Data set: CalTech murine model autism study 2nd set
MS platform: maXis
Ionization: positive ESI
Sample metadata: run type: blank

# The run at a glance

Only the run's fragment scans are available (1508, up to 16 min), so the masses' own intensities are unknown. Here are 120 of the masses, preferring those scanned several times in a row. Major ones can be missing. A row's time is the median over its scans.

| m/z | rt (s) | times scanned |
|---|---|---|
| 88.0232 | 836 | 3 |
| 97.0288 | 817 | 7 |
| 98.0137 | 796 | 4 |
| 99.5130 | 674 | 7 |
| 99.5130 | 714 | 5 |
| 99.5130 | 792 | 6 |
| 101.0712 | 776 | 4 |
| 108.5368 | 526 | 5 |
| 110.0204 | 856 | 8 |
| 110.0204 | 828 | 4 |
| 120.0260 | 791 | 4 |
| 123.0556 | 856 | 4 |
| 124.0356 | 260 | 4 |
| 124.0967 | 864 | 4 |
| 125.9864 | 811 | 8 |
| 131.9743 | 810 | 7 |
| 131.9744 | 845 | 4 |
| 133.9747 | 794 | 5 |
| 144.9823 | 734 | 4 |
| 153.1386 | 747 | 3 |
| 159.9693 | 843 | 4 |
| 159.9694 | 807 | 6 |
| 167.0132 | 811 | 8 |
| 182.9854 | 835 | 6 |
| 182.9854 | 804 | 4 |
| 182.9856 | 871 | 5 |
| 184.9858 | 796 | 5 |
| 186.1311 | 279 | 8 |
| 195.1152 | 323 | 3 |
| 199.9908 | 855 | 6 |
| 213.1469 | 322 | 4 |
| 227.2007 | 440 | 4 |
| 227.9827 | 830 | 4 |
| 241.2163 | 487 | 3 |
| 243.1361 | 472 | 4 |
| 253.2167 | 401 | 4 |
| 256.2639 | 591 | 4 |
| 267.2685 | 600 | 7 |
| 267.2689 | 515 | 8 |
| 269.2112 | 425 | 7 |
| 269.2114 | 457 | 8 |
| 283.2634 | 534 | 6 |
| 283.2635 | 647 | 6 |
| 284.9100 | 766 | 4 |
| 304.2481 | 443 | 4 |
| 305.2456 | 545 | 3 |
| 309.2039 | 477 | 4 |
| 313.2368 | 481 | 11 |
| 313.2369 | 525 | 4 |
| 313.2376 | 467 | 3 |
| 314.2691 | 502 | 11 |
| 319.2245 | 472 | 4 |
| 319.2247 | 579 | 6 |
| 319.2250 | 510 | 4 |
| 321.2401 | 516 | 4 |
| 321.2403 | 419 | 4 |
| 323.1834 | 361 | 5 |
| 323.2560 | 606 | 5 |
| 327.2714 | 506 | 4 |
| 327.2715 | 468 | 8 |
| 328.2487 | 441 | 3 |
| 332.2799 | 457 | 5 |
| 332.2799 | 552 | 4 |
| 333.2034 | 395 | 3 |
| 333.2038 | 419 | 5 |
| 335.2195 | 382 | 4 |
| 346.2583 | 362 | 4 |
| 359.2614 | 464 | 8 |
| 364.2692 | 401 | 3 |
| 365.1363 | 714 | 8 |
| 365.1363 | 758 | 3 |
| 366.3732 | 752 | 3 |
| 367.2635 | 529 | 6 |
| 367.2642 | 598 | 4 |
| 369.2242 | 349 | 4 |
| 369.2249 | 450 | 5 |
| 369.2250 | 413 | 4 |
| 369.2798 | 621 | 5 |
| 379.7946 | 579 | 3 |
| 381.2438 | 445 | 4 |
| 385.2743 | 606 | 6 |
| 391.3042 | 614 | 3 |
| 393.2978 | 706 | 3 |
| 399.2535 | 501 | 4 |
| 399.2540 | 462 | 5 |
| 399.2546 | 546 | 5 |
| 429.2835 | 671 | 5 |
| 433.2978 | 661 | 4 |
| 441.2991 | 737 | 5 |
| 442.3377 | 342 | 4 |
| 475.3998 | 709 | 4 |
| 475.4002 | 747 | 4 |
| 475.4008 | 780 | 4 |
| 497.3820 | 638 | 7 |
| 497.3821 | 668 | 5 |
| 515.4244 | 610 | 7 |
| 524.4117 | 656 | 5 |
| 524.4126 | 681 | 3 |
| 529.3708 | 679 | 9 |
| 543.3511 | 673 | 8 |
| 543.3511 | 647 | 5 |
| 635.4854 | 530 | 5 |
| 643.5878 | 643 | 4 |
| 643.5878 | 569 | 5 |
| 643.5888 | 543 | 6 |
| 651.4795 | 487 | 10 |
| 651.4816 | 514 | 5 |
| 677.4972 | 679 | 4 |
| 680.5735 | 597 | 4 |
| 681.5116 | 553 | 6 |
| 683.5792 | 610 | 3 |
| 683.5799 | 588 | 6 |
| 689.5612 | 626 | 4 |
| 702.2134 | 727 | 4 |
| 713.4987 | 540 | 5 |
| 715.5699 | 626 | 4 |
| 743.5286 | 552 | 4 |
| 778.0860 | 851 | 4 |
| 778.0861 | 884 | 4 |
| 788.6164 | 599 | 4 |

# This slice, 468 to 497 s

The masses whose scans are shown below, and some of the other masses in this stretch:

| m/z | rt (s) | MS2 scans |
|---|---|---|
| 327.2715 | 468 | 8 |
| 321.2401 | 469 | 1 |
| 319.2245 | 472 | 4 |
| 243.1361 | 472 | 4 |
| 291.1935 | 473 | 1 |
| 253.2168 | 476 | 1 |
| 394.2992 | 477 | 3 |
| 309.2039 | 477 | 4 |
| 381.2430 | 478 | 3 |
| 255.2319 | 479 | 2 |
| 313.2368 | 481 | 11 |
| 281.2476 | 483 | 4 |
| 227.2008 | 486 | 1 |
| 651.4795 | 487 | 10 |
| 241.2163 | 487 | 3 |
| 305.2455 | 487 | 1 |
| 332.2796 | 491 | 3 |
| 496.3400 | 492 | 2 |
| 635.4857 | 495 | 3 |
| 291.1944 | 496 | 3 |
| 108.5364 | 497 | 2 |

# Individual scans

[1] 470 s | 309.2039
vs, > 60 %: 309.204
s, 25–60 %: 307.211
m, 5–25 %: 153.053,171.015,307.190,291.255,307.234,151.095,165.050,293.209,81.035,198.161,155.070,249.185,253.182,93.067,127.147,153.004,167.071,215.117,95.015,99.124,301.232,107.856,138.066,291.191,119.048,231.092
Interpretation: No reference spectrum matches. No confident formula. Fragments with one fitting formula: 127.147 C9H19+.

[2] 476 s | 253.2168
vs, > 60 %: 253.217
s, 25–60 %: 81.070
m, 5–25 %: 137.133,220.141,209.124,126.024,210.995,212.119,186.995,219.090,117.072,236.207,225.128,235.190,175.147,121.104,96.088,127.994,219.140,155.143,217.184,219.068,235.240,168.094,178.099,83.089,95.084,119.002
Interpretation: Ion formula probably C16H29O2+. Much of the strong signal is not assigned to this ion.

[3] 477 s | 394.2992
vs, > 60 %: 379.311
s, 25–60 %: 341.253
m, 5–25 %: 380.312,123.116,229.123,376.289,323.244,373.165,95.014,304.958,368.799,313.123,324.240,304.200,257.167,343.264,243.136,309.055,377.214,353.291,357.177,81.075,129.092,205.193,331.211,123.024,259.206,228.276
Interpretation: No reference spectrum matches. No confident formula. Mass differences fit H2O to 376.289. Fragments with one fitting formula: 95.014 C5H3O2+.

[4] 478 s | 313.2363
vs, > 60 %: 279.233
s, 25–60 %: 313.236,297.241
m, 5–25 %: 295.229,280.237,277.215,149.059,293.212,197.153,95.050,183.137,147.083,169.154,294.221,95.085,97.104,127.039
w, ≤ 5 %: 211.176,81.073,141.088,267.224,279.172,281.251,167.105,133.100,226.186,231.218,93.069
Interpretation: Ion formula probably C18H33O4+.

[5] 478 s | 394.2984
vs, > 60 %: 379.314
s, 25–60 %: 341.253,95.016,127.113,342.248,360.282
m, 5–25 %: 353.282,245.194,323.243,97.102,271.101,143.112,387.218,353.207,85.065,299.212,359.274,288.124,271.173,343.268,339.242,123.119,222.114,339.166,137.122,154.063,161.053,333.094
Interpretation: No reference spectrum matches. No confident formula. Fragments with one fitting formula: 127.113 C8H15O+, 97.102 C7H13+.

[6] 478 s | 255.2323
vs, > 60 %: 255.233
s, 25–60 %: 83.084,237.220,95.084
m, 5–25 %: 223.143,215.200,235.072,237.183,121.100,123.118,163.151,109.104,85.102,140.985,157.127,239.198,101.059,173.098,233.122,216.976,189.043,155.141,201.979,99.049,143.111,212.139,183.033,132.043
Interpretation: Composition C16H31O2+; not identified further. Much of the strong signal is not assigned to this ion.

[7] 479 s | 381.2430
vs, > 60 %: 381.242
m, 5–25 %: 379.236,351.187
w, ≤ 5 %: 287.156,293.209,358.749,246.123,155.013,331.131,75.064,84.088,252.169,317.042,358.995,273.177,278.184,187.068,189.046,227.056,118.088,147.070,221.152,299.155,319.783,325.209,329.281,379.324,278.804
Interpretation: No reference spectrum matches. No confident formula.

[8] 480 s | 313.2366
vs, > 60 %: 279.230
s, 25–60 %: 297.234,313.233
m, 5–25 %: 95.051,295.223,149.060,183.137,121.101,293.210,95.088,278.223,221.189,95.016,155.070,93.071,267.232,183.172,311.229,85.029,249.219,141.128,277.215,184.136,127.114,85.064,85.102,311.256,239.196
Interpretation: Ion formula probably C18H33O4+.

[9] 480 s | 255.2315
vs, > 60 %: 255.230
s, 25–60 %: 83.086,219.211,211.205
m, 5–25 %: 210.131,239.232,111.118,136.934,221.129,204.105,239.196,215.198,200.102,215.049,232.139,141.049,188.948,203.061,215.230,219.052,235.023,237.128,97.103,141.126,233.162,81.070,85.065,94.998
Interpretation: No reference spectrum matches. Formula candidates: C16H31O2+, score 0.12. Mass differences fit 2 H2O to 219.211. Fragments with one fitting formula: 111.118 C8H15+, 83.086 C6H11+.

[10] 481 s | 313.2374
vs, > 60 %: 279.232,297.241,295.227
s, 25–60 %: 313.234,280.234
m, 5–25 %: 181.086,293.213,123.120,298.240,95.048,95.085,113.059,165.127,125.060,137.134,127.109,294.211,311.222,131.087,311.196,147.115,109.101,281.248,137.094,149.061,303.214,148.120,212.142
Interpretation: C18H33O4+; most likely C18H32O4 as [M+H]+. No structure assigned.

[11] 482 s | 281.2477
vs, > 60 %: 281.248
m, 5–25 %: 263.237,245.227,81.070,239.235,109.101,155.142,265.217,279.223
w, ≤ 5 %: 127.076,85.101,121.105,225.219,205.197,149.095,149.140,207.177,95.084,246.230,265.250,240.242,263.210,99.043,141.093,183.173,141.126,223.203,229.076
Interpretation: Composition C18H33O2+; not identified further.

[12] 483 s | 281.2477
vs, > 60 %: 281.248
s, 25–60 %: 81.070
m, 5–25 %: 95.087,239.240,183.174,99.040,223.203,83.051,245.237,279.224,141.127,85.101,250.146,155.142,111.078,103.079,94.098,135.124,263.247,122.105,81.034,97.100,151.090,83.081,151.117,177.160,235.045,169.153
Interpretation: Composition C18H33O2+; not identified further.

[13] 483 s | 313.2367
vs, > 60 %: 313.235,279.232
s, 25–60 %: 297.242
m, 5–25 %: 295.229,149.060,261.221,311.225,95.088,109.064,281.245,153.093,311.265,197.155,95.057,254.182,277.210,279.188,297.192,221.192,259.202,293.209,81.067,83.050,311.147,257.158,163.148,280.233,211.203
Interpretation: Ion formula probably C18H33O4+.

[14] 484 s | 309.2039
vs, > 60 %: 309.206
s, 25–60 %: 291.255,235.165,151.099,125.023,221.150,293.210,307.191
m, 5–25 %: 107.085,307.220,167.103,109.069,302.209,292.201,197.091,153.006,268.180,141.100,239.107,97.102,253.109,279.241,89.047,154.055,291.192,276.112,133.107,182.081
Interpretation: Ion formula probably C16H30NaO4+. This ion alone may not settle the call. Much of the strong signal is not assigned to this ion.

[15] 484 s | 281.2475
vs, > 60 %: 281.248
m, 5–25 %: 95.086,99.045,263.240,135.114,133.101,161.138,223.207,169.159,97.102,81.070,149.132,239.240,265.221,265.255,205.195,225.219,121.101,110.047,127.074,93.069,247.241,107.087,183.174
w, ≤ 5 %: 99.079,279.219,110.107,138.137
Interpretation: Composition C18H33O2+; not identified further.

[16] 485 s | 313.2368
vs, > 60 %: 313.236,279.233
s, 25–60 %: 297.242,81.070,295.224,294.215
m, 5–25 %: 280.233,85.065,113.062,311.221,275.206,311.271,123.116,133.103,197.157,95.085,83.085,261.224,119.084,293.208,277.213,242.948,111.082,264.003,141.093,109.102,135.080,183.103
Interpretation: Composition C18H33O4+; not identified further.

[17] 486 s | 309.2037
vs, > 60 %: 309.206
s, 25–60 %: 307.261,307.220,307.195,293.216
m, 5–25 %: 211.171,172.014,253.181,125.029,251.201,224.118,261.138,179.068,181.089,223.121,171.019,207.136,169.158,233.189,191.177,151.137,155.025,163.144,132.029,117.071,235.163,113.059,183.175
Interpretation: Ion formula probably C16H30NaO4+. This ion alone may not settle the call. Much of the strong signal is not assigned to this ion.

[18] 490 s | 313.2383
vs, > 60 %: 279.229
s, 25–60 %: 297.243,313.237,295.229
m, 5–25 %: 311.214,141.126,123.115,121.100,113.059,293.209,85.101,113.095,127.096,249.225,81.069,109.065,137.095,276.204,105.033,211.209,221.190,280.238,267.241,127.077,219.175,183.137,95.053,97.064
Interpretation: C18H33O4+; most likely C18H32O4 as [M+H]+. No structure assigned.

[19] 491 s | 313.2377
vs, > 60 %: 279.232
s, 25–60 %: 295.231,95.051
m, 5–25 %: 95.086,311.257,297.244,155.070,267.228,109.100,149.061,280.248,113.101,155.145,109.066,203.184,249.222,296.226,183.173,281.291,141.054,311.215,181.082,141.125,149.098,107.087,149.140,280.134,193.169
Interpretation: Composition C18H33O4+; not identified further.

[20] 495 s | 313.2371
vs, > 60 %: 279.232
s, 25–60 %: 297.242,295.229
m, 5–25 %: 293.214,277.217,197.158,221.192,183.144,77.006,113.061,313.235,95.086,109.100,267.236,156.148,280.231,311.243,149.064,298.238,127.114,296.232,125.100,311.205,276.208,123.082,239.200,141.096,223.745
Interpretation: Composition C18H33O4+; not identified further.

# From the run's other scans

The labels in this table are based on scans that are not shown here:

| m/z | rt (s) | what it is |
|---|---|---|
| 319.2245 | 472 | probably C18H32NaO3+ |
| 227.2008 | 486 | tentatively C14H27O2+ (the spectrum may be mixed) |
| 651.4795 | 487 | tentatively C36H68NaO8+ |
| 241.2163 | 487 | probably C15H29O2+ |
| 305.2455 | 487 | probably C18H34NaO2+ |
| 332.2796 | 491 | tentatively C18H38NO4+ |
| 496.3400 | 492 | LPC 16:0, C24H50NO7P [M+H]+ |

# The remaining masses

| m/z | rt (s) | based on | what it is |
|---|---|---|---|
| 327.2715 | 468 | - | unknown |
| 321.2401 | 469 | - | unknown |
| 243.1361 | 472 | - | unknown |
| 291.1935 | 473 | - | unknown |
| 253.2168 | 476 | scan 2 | tentatively C16H29O2+ (the spectrum may be mixed) |
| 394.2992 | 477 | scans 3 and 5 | unknown |
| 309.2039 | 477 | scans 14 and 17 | tentatively C16H30NaO4+ (the spectrum may be mixed) |
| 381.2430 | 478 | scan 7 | unknown |
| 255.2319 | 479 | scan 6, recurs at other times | probably C16H31O2+ (the spectrum may be mixed) (perhaps background, or a peak's tail) |
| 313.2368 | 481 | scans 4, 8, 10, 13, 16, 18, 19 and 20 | probably C18H32O4 [M+H]+ |
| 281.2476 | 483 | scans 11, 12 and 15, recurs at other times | probably C18H33O2+ (perhaps background, or a peak's tail) |
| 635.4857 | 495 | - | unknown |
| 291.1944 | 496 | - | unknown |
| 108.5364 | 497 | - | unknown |